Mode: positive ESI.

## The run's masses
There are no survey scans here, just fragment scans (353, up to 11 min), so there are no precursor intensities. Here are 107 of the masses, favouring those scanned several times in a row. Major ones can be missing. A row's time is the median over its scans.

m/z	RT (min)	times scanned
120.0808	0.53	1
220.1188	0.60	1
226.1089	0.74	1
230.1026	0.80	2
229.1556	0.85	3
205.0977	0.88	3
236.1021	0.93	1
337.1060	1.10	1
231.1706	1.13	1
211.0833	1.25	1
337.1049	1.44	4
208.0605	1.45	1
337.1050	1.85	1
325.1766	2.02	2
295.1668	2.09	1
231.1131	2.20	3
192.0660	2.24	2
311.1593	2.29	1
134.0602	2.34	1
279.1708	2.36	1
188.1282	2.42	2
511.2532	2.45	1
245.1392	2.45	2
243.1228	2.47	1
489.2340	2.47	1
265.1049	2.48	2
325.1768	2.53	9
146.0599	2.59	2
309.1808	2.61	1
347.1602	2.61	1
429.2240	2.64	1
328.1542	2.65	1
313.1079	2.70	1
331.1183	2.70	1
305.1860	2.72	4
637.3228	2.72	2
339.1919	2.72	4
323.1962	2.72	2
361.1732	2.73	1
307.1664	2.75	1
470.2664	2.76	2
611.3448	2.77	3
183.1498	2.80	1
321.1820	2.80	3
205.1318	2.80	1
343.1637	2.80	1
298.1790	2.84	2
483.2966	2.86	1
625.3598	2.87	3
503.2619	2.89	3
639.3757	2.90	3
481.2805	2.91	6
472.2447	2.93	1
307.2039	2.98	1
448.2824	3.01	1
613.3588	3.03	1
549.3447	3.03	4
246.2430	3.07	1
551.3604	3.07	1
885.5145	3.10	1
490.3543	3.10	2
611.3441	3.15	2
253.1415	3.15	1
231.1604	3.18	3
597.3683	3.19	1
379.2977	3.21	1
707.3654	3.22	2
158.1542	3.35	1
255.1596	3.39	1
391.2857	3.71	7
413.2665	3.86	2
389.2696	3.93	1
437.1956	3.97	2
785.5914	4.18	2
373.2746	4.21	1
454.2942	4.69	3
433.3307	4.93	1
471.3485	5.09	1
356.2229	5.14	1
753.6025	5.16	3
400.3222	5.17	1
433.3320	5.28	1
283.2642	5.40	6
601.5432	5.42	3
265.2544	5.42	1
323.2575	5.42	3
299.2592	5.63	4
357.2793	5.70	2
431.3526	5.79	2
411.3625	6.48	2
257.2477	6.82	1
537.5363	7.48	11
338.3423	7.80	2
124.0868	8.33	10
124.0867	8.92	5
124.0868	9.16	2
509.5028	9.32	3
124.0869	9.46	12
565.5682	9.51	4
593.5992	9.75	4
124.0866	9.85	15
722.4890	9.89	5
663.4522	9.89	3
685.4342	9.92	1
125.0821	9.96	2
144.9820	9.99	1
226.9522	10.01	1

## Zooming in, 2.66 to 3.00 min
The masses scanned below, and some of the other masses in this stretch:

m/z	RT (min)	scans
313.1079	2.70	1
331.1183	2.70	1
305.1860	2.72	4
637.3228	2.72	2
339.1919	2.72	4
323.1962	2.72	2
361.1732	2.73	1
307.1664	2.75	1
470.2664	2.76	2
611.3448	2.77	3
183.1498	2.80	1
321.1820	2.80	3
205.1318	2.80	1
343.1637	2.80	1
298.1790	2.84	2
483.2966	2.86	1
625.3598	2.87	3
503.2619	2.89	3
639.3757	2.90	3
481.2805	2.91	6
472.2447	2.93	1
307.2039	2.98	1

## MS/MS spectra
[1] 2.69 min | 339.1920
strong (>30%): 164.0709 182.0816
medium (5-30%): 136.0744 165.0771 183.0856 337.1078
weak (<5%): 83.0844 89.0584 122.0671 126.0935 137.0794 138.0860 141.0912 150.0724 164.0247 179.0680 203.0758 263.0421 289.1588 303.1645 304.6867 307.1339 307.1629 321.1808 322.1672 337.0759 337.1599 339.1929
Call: Tentative composition C17H27N2O5+. A better scan would help confirm this. Estimated probability 0.72.
Peaks:
- m/z 136.0744 C8H10NO+
- m/z 164.0709 C9H10NO2+
- m/z 182.0816 C9H12NO3+
- m/z 339.1929 C17H27N2O5+ precursor

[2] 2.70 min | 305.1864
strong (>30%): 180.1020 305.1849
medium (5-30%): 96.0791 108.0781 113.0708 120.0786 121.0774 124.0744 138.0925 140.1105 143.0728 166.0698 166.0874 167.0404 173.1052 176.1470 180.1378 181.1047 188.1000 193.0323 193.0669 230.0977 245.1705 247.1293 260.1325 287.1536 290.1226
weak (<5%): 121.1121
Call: C17H25N2O3+; most likely C17H24N2O3 as [M+H]+. No structure assigned. Estimated probability 0.77.
Peaks:
- m/z 113.0708 C5H9N2O+
- m/z 180.1020 C10H14NO2+
- m/z 180.1378 C11H18NO+
- m/z 305.1849 C17H25N2O3+ precursor

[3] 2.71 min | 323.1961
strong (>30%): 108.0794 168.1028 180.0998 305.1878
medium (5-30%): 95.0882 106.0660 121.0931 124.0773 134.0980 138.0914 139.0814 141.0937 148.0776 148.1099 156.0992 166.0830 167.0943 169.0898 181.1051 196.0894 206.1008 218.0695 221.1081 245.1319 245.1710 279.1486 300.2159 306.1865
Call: Tentative composition C17H27N2O4+. A better scan would help confirm this.

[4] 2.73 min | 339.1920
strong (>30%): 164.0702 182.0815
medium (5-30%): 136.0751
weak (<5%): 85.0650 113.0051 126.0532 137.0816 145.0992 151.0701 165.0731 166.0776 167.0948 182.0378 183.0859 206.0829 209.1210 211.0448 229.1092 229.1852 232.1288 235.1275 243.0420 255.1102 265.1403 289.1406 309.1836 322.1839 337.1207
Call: Tentative composition C17H27N2O5+. A better scan would help confirm this. Estimated probability 0.73.
Peaks:
- m/z 136.0751 C8H10NO+
- m/z 164.0702 C9H10NO2+
- m/z 182.0815 C9H12NO3+

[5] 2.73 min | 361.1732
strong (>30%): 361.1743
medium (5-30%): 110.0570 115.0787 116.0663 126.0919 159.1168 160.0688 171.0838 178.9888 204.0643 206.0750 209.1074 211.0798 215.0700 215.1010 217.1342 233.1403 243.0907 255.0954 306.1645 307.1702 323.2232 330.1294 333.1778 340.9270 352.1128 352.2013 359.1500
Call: Tentative composition C17H26N2NaO5+. This ion alone may not settle the call.

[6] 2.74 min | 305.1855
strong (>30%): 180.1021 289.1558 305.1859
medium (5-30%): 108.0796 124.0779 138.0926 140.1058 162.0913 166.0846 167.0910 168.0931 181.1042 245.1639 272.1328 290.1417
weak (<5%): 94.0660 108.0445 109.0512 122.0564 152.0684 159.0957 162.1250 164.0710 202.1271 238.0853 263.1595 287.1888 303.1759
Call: C17H25N2O3+; most likely C17H24N2O3 as [M+H]+. No structure assigned. Estimated probability 0.75.
Peaks:
- m/z 94.0660 C6H8N+
- m/z 108.0796 C7H10N+
- m/z 140.1058 C8H14NO+
- m/z 162.0913 C10H12NO+
- m/z 164.0710 C9H10NO2+
- m/z 180.1021 C10H14NO2+
- m/z 245.1639 C15H21N2O+ (C2H4O2 lost)
- m/z 289.1558 C16H21N2O3+ (CH4 lost)
- m/z 305.1859 C17H25N2O3+ precursor

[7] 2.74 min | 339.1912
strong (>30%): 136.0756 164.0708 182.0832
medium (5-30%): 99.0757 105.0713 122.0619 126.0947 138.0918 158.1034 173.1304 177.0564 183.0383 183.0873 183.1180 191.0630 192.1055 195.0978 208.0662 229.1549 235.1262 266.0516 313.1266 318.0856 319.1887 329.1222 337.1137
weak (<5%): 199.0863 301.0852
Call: Tentative composition C17H27N2O5+. A better scan would help confirm this. Estimated probability 0.73.
Peaks:
- m/z 136.0756 C8H10NO+
- m/z 138.0918 C8H12NO+
- m/z 164.0708 C9H10NO2+
- m/z 182.0832 C12H10N2+•
- m/z 195.0978 C6H15N2O5+
- m/z 229.1549 C11H21N2O3+

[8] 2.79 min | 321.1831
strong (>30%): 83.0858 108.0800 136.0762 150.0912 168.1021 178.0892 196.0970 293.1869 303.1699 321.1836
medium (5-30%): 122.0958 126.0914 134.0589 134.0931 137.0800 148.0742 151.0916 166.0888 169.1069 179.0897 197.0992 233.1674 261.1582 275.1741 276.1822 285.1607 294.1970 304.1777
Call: C17H25N2O4+; most likely C17H24N2O4 as [M+H]+. No structure assigned. Estimated probability 0.90.
Peaks:
- m/z 83.0858 C6H11+
- m/z 108.0800 C7H10N+
- m/z 122.0958 C8H12N+
- m/z 126.0914 C7H12NO+
- m/z 134.0589 C8H8NO+
- m/z 136.0762 C8H10NO+
- m/z 150.0912 C9H12NO+
- m/z 168.1021 C9H14NO2+
- m/z 196.0970 C10H14NO3+
- m/z 261.1582 C15H21N2O2+ (C2H4O2 lost)
- m/z 275.1741 C16H23N2O2+ (CH2O2 lost)
- m/z 276.1822 C16H24N2O2+•
- m/z 285.1607 C17H21N2O2+ (2 H2O lost)
- m/z 293.1869 C16H25N2O3+ (CO lost)
- m/z 303.1699 C17H23N2O3+ (H2O lost)
- m/z 304.1777 C17H24N2O3+•

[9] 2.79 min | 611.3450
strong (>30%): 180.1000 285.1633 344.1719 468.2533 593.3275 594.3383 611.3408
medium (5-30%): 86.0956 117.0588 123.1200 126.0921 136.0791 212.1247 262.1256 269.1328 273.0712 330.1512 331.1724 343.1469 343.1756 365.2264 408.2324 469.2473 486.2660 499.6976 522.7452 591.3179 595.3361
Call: C33H47N4O7+; most likely C33H46N4O7 as [M+H]+. No structure assigned. Estimated probability 0.86. Class: Tetrapyrroles and derivatives. A better scan would help confirm this.
Peaks:
- m/z 86.0956 C5H12N+
- m/z 126.0921 C7H12NO+
- m/z 212.1247 C6H18N3O5+
- m/z 285.1633 C22H21+
- m/z 330.1512 C13H22N4O6+•
- m/z 331.1724 C14H25N3O6+•
- m/z 344.1719 C16H26NO7+
- m/z 365.2264 C16H33N2O7+
- m/z 468.2533 C31H34NO3+
- m/z 486.2660 C31H36NO4+
- m/z 594.3383 C33H46N4O6+•
- m/z 611.3408 C33H47N4O7+ precursor
Candidates for C33H46N4O7 [M+H]+, with the chance of each:
- CCC1C(C=C2NC(Cc3[nH]c(CC4NC(=O)C(C(C)O)=C4C)c(C)c3CCC(=O)O)=C(CCC(=O)O)C2C)NC(=O)C1C: 0.06
- CC=C1C(O)NC(Cc2[nH]c(C=c3[nH]c(=C(O)C4NC(=O)C(C)C4CC)c(C)c3CCC(=O)O)c(CCC(=O)O)c2C)C1C: 0.04
- none of these: 0.90

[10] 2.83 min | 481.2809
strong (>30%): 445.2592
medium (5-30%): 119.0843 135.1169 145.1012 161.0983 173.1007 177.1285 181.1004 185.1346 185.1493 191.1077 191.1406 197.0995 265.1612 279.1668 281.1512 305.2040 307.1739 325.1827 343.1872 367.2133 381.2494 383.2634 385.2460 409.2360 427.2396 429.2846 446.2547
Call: Tentative composition C26H41O8+. A better scan would help confirm this.

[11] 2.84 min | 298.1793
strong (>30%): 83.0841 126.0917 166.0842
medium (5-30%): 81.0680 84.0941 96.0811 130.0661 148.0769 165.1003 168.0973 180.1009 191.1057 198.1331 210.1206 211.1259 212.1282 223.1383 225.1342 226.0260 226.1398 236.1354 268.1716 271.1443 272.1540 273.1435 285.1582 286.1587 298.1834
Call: Low-mass fragments fit 130.0661 C9H8N+, 126.0917 C7H12NO+, 96.0811 C6H10N+.

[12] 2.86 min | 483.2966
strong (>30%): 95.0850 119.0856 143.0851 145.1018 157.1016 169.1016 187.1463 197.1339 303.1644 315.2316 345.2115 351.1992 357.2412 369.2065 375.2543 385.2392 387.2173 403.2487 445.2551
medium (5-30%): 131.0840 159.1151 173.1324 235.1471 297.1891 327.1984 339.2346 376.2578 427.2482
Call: Low-mass fragments fit 173.1324 C13H17+, 169.1016 C13H13+, 157.1016 C12H13+, 145.1018 C11H13+, 143.0851 C11H11+, 119.0856 C9H11+, 95.0850 C7H11+.

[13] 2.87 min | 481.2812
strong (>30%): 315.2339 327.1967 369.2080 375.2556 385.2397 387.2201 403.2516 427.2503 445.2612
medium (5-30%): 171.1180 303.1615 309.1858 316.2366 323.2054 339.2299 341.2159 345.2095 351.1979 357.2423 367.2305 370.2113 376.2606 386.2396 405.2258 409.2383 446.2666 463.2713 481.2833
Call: Tentative composition C26H41O8+. A better scan would help confirm this.

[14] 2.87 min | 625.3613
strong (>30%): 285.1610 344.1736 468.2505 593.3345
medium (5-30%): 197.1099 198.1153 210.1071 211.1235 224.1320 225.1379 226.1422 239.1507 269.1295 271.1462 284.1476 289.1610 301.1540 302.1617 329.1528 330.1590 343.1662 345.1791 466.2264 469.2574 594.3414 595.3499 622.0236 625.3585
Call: C34H49N4O7+; most likely C34H48N4O7 as [M+H]+. No structure assigned. A better scan would help confirm this. Estimated probability 0.88.
Peaks:
- m/z 210.1071 C6H16N3O5+
- m/z 211.1235 C14H15N2+
- m/z 225.1379 C15H17N2+
- m/z 239.1507 C11H19N4O2+
- m/z 269.1295 C16H17N2O2+
- m/z 271.1462 C21H19+
- m/z 285.1610 C17H21N2O2+
- m/z 301.1540 C17H21N2O3+
- m/z 329.1528 C23H21O2+
- m/z 330.1590 C21H20N3O+
- m/z 343.1662 C19H23N2O4+
- m/z 344.1736 C22H22N3O+
- m/z 469.2574 C28H37O6+
- m/z 593.3345 C33H45N4O6+ (CH4O lost)
- m/z 594.3414 C33H46N4O6+•
- m/z 595.3499 C33H47N4O6+ (CH2O lost)
- m/z 625.3585 C34H49N4O7+ precursor

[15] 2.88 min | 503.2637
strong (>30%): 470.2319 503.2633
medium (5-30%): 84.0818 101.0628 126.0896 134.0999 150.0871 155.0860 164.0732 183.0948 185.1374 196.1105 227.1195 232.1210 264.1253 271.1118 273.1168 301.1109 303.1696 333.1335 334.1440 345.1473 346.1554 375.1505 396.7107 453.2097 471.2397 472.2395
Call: Low-mass fragments fit 155.0860 C12H11+.

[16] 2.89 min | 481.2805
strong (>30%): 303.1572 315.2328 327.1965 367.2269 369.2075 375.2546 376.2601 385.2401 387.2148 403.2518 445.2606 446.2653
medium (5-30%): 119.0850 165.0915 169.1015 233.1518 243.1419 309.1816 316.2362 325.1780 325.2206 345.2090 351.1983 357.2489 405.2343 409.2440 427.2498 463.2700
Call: C26H41O8+; most likely C26H40O8 as [M+H]+. No structure assigned. Estimated probability 0.77.
Peaks:
- m/z 119.0850 C9H11+
- m/z 165.0915 C10H13O2+
- m/z 169.1015 C13H13+
- m/z 233.1518 C15H21O2+
- m/z 303.1572 C18H23O4+
- m/z 315.2328 C21H31O2+
- m/z 325.2206 C15H33O7+
- m/z 367.2269 C24H31O3+
- m/z 369.2075 C23H29O4+
- m/z 375.2546 C23H35O4+
- m/z 387.2148 C23H31O5+
- m/z 427.2498 C26H35O5+ (3 H2O lost)
- m/z 445.2606 C26H37O6+ (2 H2O lost)
- m/z 446.2653 C26H38O6+•
- m/z 463.2700 C26H39O7+ (H2O lost)

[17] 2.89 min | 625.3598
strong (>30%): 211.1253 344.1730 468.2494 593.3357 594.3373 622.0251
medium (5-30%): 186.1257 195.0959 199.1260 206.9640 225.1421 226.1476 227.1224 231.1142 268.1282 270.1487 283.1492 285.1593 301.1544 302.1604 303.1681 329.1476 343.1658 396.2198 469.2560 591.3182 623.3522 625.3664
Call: C34H49N4O7+; most likely C34H48N4O7 as [M+H]+. No structure assigned. A better scan would help confirm this. Estimated probability 0.88.
Peaks:
- m/z 226.1476 C15H18N2+•
- m/z 227.1224 C7H19N2O6+
- m/z 268.1282 C12H18N3O4+
- m/z 270.1487 C17H20NO2+
- m/z 285.1593 C17H21N2O2+
- m/z 301.1544 C17H21N2O3+
- m/z 329.1476 C18H21N2O4+
- m/z 343.1658 C19H23N2O4+
- m/z 468.2494 C26H34N3O5+
- m/z 469.2560 C28H37O6+
- m/z 591.3182 C33H43N4O6+
- m/z 593.3357 C33H45N4O6+ (CH4O lost)
- m/z 625.3664 C34H49N4O7+ precursor

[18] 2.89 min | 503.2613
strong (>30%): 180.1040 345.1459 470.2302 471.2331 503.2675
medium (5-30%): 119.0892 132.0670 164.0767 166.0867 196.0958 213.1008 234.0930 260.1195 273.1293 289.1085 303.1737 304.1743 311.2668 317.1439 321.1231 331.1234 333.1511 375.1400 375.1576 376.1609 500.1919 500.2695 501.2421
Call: Comes out with scan 16, and the two masses fit one molecule, C26H40O8, as [M+H]+ there and [M+Na]+ here. Without that clue: Losses from the precursor: CH4O to 471.2331.

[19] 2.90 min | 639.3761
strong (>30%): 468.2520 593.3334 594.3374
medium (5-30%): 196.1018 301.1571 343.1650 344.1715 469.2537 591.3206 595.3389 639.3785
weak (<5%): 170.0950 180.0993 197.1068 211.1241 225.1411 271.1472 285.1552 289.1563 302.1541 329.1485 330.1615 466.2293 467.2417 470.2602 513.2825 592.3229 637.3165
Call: C35H51N4O7+; most likely C35H50N4O7 as [M+H]+. No structure assigned. Estimated probability 0.90. Class: Tetrapyrroles and derivatives.
Peaks:
- m/z 197.1068 C13H13N2+
- m/z 285.1552 C12H21N4O4+
- m/z 343.1650 C19H23N2O4+
- m/z 344.1715 C16H26NO7+
- m/z 468.2520 C26H34N3O5+
- m/z 591.3206 C33H43N4O6+
- m/z 593.3334 C33H45N4O6+ (C2H6O lost)
- m/z 639.3785 C35H51N4O7+ precursor

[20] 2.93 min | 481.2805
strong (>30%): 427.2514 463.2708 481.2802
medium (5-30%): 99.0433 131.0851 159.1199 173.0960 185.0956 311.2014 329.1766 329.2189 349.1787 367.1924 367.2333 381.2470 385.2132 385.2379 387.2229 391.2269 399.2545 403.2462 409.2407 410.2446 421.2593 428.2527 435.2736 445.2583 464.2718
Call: C26H41O8+; most likely C26H40O8 as [M+H]+. No structure assigned. Estimated probability 0.78.
Peaks:
- m/z 99.0433 C5H7O2+
- m/z 131.0851 C10H11+
- m/z 173.0960 C12H13O+
- m/z 185.0956 C13H13O+
- m/z 349.1787 C23H25O3+
- m/z 367.1924 C23H27O4+
- m/z 367.2333 C17H35O8+
- m/z 381.2470 C18H37O8+
- m/z 385.2379 C24H33O4+
- m/z 391.2269 C26H31O3+
- m/z 399.2545 C25H35O4+
- m/z 403.2462 C24H35O5+ (C2H6O3 lost)
- m/z 421.2593 C24H37O6+ (C2H4O2 lost)
- m/z 435.2736 C25H39O6+ (CH2O2 lost)
- m/z 445.2583 C26H37O6+ (2 H2O lost)
- m/z 463.2708 C26H39O7+ (H2O lost)
- m/z 481.2802 C26H41O8+ precursor

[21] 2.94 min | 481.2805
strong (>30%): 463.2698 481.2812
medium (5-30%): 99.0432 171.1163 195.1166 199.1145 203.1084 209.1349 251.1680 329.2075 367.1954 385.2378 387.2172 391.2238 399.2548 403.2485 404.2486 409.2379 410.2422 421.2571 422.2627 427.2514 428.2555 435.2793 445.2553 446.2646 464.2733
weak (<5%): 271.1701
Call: C26H41O8+; most likely C26H40O8 as [M+H]+. No structure assigned. Estimated probability 0.79.
Peaks:
- m/z 99.0432 C5H7O2+
- m/z 171.1163 C13H15+
- m/z 195.1166 C15H15+
- m/z 271.1701 C18H23O2+
- m/z 385.2378 C24H33O4+
- m/z 387.2172 C23H31O5+
- m/z 391.2238 C26H31O3+
- m/z 399.2548 C25H35O4+
- m/z 403.2485 C24H35O5+ (C2H6O3 lost)
- m/z 409.2379 C26H33O4+
- m/z 421.2571 C24H37O6+ (C2H4O2 lost)
- m/z 445.2553 C26H37O6+ (2 H2O lost)
- m/z 446.2646 C26H38O6+•
- m/z 463.2698 C26H39O7+ (H2O lost)
- m/z 481.2812 C26H41O8+ precursor

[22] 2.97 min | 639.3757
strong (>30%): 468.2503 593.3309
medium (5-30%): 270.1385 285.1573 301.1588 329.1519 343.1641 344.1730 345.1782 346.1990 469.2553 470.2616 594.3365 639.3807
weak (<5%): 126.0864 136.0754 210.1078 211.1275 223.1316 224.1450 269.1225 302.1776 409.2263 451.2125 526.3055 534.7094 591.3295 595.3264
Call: C35H51N4O7+; most likely C35H50N4O7 as [M+H]+. No structure assigned. Estimated probability 0.88.
Peaks:
- m/z 210.1078 C6H16N3O5+
- m/z 211.1275 C7H19N2O5+
- m/z 301.1588 C22H21O+
- m/z 343.1641 C19H23N2O4+
- m/z 451.2125 C27H31O6+
- m/z 468.2503 C26H34N3O5+
- m/z 470.2616 C26H36N3O5+
- m/z 593.3309 C33H45N4O6+ (C2H6O lost)
- m/z 639.3807 C35H51N4O7+ precursor

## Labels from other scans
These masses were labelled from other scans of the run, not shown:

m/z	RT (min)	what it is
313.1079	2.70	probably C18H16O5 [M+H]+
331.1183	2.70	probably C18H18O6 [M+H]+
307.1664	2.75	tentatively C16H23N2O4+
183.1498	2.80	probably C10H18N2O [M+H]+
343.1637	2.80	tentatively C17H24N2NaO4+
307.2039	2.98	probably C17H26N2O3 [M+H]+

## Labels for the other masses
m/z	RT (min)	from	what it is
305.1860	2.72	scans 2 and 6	probably C17H24N2O3 [M+H]+
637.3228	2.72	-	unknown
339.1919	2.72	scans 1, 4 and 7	tentatively C17H27N2O5+
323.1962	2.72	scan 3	tentatively C17H27N2O4+
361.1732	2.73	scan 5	tentatively C17H26N2NaO5+
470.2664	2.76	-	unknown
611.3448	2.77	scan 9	probably C33H46N4O7 [M+H]+
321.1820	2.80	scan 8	probably C17H24N2O4 [M+H]+
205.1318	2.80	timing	probably [M+Na]+ of the molecule that gives 183.1498 (C10H18N2O)
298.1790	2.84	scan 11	unknown
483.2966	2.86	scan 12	unknown
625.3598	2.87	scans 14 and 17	probably C34H48N4O7 [M+H]+
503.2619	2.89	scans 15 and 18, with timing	probably [M+Na]+ of the molecule that gives 481.2805 (C26H40O8)
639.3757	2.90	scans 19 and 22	probably C35H50N4O7 [M+H]+
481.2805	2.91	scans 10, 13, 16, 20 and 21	probably C26H40O8 [M+H]+
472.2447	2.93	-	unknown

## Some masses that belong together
- At 2.80 min, 2 masses probably come from one molecule, C10H18N2O: 183.1498 [M+H]+ and 205.1318 [M+Na]+.
- At 2.91 min, 2 masses probably come from one molecule, C26H40O8: 481.2805 [M+H]+ and 503.2619 [M+Na]+.